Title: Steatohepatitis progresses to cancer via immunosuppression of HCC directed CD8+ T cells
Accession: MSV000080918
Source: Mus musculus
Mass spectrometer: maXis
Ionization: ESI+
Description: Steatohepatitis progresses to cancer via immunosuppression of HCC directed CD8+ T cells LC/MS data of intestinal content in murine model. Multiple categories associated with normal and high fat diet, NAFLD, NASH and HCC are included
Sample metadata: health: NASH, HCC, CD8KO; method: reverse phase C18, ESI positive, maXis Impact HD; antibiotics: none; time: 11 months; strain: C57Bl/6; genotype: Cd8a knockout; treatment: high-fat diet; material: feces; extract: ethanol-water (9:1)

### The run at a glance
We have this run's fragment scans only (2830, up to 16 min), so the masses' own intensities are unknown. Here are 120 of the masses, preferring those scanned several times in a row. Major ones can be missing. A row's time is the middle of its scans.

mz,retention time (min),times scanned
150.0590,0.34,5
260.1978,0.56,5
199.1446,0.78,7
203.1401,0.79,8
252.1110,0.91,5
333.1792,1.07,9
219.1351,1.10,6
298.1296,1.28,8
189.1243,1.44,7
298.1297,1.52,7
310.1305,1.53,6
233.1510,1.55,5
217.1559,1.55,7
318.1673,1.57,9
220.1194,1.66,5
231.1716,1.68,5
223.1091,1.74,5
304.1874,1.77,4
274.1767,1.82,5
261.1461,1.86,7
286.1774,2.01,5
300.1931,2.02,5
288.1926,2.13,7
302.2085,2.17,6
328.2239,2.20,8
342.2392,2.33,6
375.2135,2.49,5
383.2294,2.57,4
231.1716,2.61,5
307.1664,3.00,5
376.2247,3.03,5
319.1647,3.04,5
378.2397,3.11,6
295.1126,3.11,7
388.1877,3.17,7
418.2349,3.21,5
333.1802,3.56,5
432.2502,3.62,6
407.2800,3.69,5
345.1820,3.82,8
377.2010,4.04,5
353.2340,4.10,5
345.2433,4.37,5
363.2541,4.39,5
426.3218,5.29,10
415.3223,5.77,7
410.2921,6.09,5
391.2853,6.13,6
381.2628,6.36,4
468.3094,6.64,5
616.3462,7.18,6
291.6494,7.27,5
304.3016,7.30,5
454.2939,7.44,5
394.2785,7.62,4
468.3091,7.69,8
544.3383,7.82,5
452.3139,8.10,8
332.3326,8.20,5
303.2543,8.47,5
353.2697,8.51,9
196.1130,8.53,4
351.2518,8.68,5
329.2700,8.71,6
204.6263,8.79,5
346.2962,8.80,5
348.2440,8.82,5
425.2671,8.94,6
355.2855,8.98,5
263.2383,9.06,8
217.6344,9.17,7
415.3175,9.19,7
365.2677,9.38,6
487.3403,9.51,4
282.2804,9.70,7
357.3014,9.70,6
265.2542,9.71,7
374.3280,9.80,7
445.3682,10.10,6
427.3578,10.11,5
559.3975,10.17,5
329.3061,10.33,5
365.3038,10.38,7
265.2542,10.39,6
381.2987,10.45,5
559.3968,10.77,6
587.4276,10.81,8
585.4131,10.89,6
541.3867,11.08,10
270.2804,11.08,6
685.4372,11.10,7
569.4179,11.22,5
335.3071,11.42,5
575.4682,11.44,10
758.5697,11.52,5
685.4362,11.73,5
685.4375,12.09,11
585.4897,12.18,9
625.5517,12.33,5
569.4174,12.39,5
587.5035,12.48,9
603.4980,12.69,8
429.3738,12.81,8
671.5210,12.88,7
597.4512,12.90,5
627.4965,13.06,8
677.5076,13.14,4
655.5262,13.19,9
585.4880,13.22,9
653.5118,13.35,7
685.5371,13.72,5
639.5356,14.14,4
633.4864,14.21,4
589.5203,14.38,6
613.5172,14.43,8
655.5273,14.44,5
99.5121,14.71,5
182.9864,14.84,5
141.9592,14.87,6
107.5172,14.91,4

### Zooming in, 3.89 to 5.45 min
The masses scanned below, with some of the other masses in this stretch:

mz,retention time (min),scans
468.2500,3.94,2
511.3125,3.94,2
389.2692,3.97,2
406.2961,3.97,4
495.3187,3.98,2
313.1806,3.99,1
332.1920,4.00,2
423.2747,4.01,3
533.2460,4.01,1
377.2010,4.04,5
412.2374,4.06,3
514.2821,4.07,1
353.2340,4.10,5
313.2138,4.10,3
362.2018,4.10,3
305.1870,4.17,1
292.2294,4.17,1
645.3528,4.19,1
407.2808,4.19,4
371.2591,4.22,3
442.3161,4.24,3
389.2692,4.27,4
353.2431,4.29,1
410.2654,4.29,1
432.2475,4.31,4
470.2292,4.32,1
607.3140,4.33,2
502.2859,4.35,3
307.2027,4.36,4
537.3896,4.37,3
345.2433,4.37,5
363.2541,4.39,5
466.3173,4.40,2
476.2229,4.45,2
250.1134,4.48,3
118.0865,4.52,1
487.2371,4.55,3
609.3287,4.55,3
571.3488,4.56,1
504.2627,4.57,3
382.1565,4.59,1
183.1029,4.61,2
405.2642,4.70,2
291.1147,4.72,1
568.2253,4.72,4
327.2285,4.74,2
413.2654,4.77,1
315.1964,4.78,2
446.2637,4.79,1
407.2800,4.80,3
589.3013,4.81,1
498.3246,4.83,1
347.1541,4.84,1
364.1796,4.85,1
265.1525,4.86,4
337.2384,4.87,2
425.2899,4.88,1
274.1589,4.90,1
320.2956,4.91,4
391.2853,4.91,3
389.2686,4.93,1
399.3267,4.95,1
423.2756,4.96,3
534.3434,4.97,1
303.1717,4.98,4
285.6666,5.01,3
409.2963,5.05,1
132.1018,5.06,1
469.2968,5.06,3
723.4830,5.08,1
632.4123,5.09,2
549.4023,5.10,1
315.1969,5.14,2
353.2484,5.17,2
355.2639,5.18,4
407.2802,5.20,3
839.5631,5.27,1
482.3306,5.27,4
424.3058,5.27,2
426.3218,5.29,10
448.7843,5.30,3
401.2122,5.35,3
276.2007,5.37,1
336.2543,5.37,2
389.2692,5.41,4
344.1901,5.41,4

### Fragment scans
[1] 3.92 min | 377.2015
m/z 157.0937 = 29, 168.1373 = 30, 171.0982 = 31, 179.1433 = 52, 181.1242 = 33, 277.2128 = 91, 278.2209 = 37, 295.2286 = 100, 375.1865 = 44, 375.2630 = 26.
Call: Not annotated.

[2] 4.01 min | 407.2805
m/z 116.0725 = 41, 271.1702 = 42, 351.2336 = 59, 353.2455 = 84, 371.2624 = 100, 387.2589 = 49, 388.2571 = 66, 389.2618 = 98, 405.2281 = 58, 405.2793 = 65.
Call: Best ion formula, uncertain: C24H39O5+.

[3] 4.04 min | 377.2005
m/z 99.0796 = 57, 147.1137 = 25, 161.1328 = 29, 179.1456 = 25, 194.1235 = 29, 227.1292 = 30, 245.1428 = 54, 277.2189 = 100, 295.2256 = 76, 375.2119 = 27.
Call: By mass alone: 161.1328 C12H17+.

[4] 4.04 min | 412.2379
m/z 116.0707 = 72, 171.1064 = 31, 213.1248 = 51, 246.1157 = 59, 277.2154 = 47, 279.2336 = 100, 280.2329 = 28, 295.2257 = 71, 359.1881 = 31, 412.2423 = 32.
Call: By mass alone: 116.0707 C5H10NO2+.

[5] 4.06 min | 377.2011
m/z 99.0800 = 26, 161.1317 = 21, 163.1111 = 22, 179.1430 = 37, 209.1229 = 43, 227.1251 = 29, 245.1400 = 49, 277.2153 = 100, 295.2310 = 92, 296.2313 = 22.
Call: Not annotated.

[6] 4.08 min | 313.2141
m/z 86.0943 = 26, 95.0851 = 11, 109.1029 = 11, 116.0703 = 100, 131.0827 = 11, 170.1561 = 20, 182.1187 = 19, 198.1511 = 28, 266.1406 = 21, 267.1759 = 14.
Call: Likely formula C16H28N2O4 ([M+H]+, ion C16H29N2O4+). A better scan would help confirm this.
Fragment ions: 182.1187 = C10H16NO2+ (loss of C6H13NO2) | 131.0827 = C5H11N2O2+ (loss of C11H18O2) | 116.0703 = C5H10NO2+ (loss of C11H19NO2) | 95.0851 = C7H11+

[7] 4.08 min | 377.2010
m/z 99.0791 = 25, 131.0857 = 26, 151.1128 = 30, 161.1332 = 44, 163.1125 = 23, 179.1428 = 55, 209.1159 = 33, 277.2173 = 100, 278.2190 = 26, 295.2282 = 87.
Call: By mass alone: 161.1332 C12H17+, 151.1128 C10H15O+, 131.0857 C10H11+.

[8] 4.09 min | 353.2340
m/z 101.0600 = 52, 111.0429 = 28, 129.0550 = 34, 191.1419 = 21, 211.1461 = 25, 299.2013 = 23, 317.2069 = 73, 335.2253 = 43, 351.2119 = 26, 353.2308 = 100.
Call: Likely formula C20H32O5 ([M+H]+, ion C20H33O5+).

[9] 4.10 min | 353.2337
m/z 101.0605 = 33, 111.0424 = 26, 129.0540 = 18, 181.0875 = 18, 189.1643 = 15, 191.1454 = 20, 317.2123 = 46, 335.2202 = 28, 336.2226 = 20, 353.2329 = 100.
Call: Composition C20H33O5+; not identified further.

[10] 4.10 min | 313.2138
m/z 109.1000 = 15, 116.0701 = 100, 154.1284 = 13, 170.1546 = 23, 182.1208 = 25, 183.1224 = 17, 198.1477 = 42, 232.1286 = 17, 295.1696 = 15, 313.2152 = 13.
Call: Composition C16H29N2O4+; not identified further. A better scan would help confirm this.

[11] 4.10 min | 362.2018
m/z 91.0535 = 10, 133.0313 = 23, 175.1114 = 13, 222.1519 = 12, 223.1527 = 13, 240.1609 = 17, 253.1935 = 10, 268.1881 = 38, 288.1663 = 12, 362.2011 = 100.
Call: Unassigned.

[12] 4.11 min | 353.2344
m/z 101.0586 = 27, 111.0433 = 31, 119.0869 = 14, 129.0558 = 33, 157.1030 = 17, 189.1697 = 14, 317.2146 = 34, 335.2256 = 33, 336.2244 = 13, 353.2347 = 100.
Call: Mass differences fit H2O to 335.2256, 2 H2O to 317.2146. By mass alone: 119.0869 C9H11+.

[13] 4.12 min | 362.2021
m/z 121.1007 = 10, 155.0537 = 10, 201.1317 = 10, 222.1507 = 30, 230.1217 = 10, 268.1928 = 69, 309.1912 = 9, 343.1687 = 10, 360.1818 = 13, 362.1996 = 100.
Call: No confident match or formula.

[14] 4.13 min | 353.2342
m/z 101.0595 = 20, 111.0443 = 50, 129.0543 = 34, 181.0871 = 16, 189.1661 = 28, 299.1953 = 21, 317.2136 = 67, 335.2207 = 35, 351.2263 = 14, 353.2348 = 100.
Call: Likely formula C20H32O5 ([M+H]+, ion C20H33O5+).
Fragment ions: 353.2348 = precursor | 335.2207 = C20H31O4+ (loss of H2O) | 317.2136 = C20H29O3+ (loss of 2 H2O) | 181.0871 = C10H13O3+ (loss of C10H20O2) | 129.0543 = C6H9O3+ | 111.0443 = C6H7O2+ | 101.0595 = C5H9O2+

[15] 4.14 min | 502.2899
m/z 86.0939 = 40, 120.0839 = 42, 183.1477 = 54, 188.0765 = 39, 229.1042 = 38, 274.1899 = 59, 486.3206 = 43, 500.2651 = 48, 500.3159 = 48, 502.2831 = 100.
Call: Best ion formula, uncertain: C26H40N5O3S+. A better scan would help confirm this.
Fragment ions: 502.2831 = precursor | 274.1899 = C11H24N5O3+ | 229.1042 = C15H17S+ | 120.0839 = C5H14NS+

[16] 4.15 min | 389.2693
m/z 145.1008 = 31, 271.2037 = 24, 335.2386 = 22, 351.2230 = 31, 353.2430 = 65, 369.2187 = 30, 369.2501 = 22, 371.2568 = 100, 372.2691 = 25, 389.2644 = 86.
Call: Mass differences fit 3 H2O to 335.2386.

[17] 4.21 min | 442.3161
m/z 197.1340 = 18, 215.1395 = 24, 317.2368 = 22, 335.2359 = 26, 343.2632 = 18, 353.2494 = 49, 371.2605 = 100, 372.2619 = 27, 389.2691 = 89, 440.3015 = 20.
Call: Best ion formula, uncertain: C24H44NO6+. Likely class: Steroids and steroid derivatives.
Fragment ions: 389.2691 = C24H37O4+ (loss of 2 H2O + NH3) | 371.2605 = C24H35O3+ | 353.2494 = C24H33O2+ | 343.2632 = C23H35O2+ | 197.1340 = C15H17+
Ranked candidates for C24H40O6 [M+NH4]+: 0.22 CC(CCC(=O)O)C1CCC2C3C(O)C(O)C4CC(O)CCC4(C)C3CC(O)C12C | 0.09 CC(CCC(=O)O)C1CCC2C3C(O)CC4CCC(O)C(O)C4(C)C3CC(O)C12C | 0.05 CC(CCC(=O)O)C1CCC2C3C(O)CC4C(O)CC(O)CC4(C)C3CC(O)C12C | 0.05 CC(CCC(=O)O)C1CCC2C3C(O)CC4(O)CC(O)CCC4(C)C3CC(O)C12C | 0.05 CC(CCC(=O)O)C1CCC2C3C(O)CC4CCCC(O)(O)C4(C)C3CC(O)C12C | 0.54 something else

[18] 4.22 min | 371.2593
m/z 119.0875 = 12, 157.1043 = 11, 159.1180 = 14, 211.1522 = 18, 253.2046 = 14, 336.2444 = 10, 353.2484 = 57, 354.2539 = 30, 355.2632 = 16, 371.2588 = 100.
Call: Composition C24H35O3+; not identified further. May be an in-source fragment.

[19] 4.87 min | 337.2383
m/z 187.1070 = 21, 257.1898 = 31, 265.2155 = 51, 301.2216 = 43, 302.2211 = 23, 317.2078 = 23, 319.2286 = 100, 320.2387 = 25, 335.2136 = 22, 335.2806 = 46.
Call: Mass differences fit H2O to 319.2286.

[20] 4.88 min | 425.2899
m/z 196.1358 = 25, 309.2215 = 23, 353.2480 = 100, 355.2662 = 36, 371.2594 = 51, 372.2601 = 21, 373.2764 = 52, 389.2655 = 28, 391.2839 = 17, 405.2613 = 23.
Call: Likely formula C24H40O6 ([M+H]+, ion C24H41O6+).

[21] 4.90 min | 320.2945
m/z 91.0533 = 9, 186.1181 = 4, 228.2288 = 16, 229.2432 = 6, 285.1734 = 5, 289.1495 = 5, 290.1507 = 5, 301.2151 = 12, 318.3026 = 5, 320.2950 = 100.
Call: Best ion formula, uncertain: C21H38NO+.

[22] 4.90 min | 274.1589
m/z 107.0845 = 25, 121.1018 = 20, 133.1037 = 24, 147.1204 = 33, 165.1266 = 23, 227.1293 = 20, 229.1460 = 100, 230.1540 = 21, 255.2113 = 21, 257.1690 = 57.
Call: By mass alone: 121.1018 C9H13+.

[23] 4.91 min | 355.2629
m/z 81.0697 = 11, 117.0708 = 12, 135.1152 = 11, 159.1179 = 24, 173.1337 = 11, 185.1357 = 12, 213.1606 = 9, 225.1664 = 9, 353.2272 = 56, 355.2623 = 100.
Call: Composition C24H35O2+; not identified further.

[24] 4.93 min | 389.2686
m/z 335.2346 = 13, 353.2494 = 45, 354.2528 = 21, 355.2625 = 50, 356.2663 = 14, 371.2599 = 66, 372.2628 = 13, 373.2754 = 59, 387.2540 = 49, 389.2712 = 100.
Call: Elutes with scan 20, and together they fit one molecule, C24H40O6, as [M+H]+ there and [M+H-2H2O]+ here. So this ion is probably C24H37O4+.

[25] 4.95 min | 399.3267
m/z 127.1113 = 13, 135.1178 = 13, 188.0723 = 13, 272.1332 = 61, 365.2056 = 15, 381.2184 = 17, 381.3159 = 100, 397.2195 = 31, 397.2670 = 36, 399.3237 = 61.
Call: Composition C27H43O2+; not identified further. Some main peaks are unassigned, so the spectrum may be mixed.

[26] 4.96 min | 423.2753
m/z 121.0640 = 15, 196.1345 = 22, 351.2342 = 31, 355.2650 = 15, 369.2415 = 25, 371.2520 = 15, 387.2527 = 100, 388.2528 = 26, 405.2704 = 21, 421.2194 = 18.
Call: Best ion formula, uncertain: C24H39O6+.

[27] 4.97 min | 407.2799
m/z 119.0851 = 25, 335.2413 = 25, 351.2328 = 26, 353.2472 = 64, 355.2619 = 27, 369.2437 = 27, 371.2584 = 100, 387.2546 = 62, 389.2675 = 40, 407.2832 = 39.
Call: Appears at about the same time as scan 20, and together they fit one molecule, C24H40O6, as [M+H]+ there and [M+H-H2O]+ here. So this ion is probably C24H39O5+.

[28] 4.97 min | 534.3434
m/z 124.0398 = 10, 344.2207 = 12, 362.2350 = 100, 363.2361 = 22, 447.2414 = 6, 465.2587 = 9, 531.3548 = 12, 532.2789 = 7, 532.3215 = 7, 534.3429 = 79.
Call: Best ion formula, uncertain: C30H48NO7+. Another ion of the same compound would help confirm this.
Fragment ions: 534.3429 = precursor | 447.2414 = C25H35O7+ (loss of C5H13N) | 362.2350 = C21H32NO4+ (loss of C9H16O3)

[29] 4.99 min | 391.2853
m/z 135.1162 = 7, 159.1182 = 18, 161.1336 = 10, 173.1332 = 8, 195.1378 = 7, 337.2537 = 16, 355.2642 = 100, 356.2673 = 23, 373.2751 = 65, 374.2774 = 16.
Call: [M+H-H2O]+ of C24H40O5; probably cholic acid, CC(CCC(=O)O)C1CCC2C3C(O)CC4CC(O)CCC4(C)C3CC(O)C12C or a near isomer. Likely class: Steroids and steroid derivatives.
Fragment ions: 373.2751 = C24H37O3+ (loss of H2O) | 355.2642 = C24H35O2+ (loss of 2 H2O) | 337.2537 = C24H33O+ (loss of 3 H2O) | 195.1378 = C12H19O2+ (loss of C12H20O2) | 173.1332 = C13H17+ | 161.1336 = C12H17+ | 159.1182 = C12H15+ | 135.1162 = C10H15+
Ranked candidates: 0.36 cholic acid, CC(CCC(=O)O)C1CCC2C3C(O)CC4CC(O)CCC4(C)C3CC(O)C12C as [M+H-H2O]+ | 0.04 CC(CCC(=O)O)C1CCC2C3CCC4CC(O)CCC4(C)C34OC4CC12C as [M+H]+ | 0.04 3beta-Hydroxy-11-oxo-5beta-cholan-24-oic Acid, CC(CCC(=O)O)C1CCC2C3CCC4CC(O)CCC4(C)C3C(=O)CC12C as [M+H]+ | 0.04 CC(CCC(=O)O)C1CCC2C3C(O)CC4CC(O)CCC4(C)C3C(O)CC12C as [M+H-H2O]+ | 0.04 3alpha,12alpha,15alpha-Trihydroxy-5beta-cholan-24-oic Acid, CC(CCC(=O)O)C1CC(O)C2C3CCC4CC(O)CCC4(C)C3CC(O)C12C as [M+H-H2O]+ | 0.48 something else

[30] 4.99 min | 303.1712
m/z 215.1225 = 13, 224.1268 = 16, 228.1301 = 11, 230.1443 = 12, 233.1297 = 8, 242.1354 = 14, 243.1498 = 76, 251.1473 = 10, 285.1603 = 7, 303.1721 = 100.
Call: Likely formula C17H22N2O3 ([M+H]+, ion C17H23N2O3+).
Fragment ions: 303.1721 = precursor | 285.1603 = C17H21N2O2+ (loss of H2O) | 243.1498 = C15H19N2O+ (loss of C2H4O2) | 233.1297 = C13H17N2O2+ (loss of C4H6O)

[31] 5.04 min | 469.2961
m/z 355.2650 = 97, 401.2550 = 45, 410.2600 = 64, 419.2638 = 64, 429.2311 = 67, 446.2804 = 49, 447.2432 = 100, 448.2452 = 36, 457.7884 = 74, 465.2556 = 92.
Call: Best ion formula, uncertain: C27H42NaO5+. Another ion of the same compound would help confirm this. Some main peaks are unassigned, so the spectrum may be mixed.

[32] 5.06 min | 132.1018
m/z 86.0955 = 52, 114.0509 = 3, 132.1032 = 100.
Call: Likely formula C6H13NO2 ([M+H]+, ion C6H14NO2+). Likely class: Carboxylic acids and derivatives. A better scan would help confirm this.
Fragment ions: 132.1032 = precursor | 86.0955 = C5H12N+ (loss of CH2O2)
Ranked candidates for C6H13NO2 [M+H]+: 0.37 Leucine, CC(C)CC(N)C(=O)O | 0.08 Isoleucine, CCC(C)C(N)C(=O)O | 0.55 something else

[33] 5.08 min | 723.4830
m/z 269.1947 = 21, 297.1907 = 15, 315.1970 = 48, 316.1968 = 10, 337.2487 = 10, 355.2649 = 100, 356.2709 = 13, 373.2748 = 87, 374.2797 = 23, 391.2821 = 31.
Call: Best ion formula, uncertain: C42H68NaO8+. A better scan would help confirm this.
Fragment ions: 391.2821 = C22H40NaO4+ | 355.2649 = C24H35O2+ | 337.2487 = C22H34NaO+ | 315.1970 = C20H27O3+ | 297.1907 = C13H29O7+

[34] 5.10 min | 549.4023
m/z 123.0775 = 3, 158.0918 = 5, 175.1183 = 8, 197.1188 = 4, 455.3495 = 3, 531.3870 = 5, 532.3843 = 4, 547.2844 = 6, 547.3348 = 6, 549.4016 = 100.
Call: Best ion formula, uncertain: C30H53N4O5+.

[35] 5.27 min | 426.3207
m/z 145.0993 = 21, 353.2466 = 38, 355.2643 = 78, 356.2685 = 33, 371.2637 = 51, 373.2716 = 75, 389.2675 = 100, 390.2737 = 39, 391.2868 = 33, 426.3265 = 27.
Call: Composition C24H44NO5+; not identified further. A better scan would help confirm this.

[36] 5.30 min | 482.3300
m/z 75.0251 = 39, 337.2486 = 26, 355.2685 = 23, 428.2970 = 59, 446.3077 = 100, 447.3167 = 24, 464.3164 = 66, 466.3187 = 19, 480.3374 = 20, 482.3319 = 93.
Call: Tentatively CSCCNC(=O)CCC(C)C1CCC2C3C(O)CC4CC(O)CCC4(C)C3CC(O)C12C or a related isomer (C27H47NO4S, [M+H]+). Likely class: Steroids and steroid derivatives. A better scan would help confirm this.
Fragment ions: 482.3319 = precursor | 447.3167 = C27H45NO2S+• | 446.3077 = C27H44NO2S+ (loss of 2 H2O) | 355.2685 = C21H39O2S+ (loss of C6H9NO2)
Ranked candidates for C27H47NO4S [M+H]+: 0.37 CSCCNC(=O)CCC(C)C1CCC2C3C(O)CC4CC(O)CCC4(C)C3CC(O)C12C | 0.11 CSCCNC(=O)CCC(C)C1CCC2C3C(O)C(O)C4CC(O)CCC4(C)C3CCC12C | 0.52 something else

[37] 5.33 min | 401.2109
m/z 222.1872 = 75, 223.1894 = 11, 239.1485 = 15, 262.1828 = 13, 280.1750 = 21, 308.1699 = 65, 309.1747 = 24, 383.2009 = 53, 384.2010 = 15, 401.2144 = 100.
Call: Likely formula C19H32N2O5S ([M+H]+, ion C19H33N2O5S+).
Fragment ions: 401.2144 = precursor | 383.2009 = C19H31N2O4S+ (loss of H2O) | 308.1699 = C17H26NO2S+ (loss of C2H7NO3) | 280.1750 = C16H26NOS+ (loss of C3H7NO4) | 239.1485 = C14H23OS+ (loss of C5H10N2O4) | 222.1872 = C14H24NO+ (loss of C5H9NO4S)

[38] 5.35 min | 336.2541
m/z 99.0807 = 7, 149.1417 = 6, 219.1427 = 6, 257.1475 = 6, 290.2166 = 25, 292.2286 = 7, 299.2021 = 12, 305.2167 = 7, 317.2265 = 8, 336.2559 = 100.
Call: Best ion formula, uncertain: C20H34NO3+.

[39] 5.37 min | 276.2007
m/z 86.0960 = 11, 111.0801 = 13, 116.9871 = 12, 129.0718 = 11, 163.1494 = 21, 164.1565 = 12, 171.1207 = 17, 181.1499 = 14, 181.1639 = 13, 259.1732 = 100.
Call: Best ion formula, uncertain: C14H30NO2S+. A better scan would help confirm this.
Fragment ions: 259.1732 = C14H27O2S+ (loss of NH3) | 171.1207 = C10H19S+ (loss of C4H11NO2) | 163.1494 = C12H19+ | 111.0801 = C7H11O+ | 86.0960 = C5H12N+ (loss of C9H18O2S)

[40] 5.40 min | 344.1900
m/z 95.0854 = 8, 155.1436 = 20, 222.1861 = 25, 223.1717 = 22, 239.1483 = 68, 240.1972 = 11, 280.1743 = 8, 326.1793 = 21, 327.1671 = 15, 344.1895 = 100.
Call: Likely formula C17H29NO4S ([M+H]+, ion C17H30NO4S+).
Fragment ions: 344.1895 = precursor | 326.1793 = C17H28NO3S+ (loss of H2O) | 280.1743 = C16H26NOS+ (loss of CH2O2 + H2O) | 240.1972 = C14H26NO2+ (loss of C3H4O2S) | 239.1483 = C14H23OS+ (loss of C3H7NO3) | 223.1717 = C14H23O2+ (loss of C3H7NO2S) | 222.1861 = C14H24NO+ (loss of C3H6O3S) | 155.1436 = C10H19O+ (loss of C7H11NO3S) | 95.0854 = C7H11+

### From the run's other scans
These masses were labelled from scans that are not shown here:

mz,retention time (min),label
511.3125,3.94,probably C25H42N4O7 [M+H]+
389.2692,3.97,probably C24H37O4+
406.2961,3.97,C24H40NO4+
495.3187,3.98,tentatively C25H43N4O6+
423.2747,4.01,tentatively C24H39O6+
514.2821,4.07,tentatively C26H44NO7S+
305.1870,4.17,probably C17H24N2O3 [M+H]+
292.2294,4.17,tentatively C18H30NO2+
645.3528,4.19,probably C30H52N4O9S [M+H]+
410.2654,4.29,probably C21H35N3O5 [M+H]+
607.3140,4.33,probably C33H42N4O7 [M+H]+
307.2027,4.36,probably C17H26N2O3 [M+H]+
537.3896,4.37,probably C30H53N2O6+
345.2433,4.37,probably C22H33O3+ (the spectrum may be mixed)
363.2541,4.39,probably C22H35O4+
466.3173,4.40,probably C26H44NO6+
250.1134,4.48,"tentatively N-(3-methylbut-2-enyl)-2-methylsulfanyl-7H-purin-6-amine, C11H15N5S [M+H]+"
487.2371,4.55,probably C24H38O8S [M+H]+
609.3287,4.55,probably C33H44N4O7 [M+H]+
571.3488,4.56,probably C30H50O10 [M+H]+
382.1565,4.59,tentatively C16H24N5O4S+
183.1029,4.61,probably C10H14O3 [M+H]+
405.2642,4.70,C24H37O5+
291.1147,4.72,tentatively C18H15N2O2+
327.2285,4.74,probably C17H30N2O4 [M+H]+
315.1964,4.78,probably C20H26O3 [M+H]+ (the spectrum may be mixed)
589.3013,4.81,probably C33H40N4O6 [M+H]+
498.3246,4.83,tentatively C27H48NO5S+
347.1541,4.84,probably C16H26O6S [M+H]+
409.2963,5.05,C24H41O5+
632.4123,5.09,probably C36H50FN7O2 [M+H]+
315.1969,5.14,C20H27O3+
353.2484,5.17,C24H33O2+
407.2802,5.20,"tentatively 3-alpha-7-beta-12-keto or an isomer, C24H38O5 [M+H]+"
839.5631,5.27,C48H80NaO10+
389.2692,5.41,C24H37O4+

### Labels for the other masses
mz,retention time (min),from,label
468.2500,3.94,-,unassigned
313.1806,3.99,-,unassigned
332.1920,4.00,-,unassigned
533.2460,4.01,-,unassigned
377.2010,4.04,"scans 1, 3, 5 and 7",unassigned
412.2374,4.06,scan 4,unassigned
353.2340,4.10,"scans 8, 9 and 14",probably C20H32O5 [M+H]+
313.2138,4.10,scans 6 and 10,probably C16H28N2O4 [M+H]+
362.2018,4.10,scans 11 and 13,unassigned
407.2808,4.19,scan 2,tentatively C24H39O5+
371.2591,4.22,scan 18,probably C24H35O3+
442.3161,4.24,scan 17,tentatively C24H44NO6+
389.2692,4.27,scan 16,unassigned
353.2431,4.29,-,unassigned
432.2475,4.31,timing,probably [M+Na]+ of the molecule that gives 410.2654 (C21H35N3O5)
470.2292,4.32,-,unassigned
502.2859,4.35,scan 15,tentatively C26H40N5O3S+
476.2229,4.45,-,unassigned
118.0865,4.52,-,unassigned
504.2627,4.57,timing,probably [M+NH4]+ of the molecule that gives 487.2371 (C24H38O8S)
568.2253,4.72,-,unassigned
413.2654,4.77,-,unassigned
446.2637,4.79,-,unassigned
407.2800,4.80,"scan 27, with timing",probably [M+H-H2O]+ of the molecule that gives 425.2899 (C24H40O6)
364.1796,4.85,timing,probably [M+NH4]+ of the molecule that gives 347.1541 (C16H26O6S)
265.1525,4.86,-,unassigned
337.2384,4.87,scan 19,unassigned
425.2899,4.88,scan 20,probably C24H40O6 [M+H]+
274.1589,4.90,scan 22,unassigned
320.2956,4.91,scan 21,tentatively C21H38NO+
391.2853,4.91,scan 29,"likely cholic acid or an isomer, C24H40O5 [M+H-H2O]+"
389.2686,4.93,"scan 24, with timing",probably [M+H-2H2O]+ of the molecule that gives 425.2899 (C24H40O6)
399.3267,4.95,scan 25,probably C27H43O2+ (the spectrum may be mixed)
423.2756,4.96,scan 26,tentatively C24H39O6+
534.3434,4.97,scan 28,tentatively C30H48NO7+
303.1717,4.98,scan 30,probably C17H22N2O3 [M+H]+
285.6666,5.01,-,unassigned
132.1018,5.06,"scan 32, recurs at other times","probably C6H13NO2 [M+H]+ (perhaps background, or a peak's tail)"
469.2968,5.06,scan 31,tentatively C27H42NaO5+ (the spectrum may be mixed)
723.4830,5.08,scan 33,tentatively C42H68NaO8+
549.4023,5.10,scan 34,tentatively C30H53N4O5+
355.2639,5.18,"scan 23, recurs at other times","probably C24H35O2+ (perhaps background, or a peak's tail)"
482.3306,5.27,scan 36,"tentatively CSCCNC(=O)CCC(C)C1CCC2C3C(O)CC4CC(O)CCC4(C)C3CC(O)C12C or an isomer, C27H47NO4S [M+H]+"
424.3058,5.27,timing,probably [M+NH4]+ of the molecule that gives 407.2802 (tentatively 3-alpha-7-beta-12-keto or an isomer)
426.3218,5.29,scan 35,probably C24H44NO5+
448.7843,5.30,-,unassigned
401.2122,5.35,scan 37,probably C19H32N2O5S [M+H]+
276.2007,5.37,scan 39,tentatively C14H30NO2S+
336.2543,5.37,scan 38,tentatively C20H34NO3+
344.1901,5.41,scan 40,probably C17H29NO4S [M+H]+

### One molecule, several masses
- At 4.29 min, 2 masses probably come from one molecule, C21H35N3O5: 410.2654 [M+H]+ and 432.2475 [M+Na]+.
- At 4.55 min, 2 masses probably come from one molecule, C24H38O8S: 487.2371 [M+H]+ and 504.2627 [M+NH4]+.
- At 4.84 min, 2 masses probably come from one molecule, C16H26O6S: 347.1541 [M+H]+ and 364.1796 [M+NH4]+.
- At 4.88 min, 3 masses probably come from one molecule, C24H40O6: 425.2899 [M+H]+, 407.2800 [M+H-H2O]+ and 389.2686 [M+H-2H2O]+.
- At 5.20 min, 2 masses probably come from one molecule, tentatively 3-alpha-7-beta-12-keto or an isomer (C24H38O5): 407.2802 [M+H]+ and 424.3058 [M+NH4]+.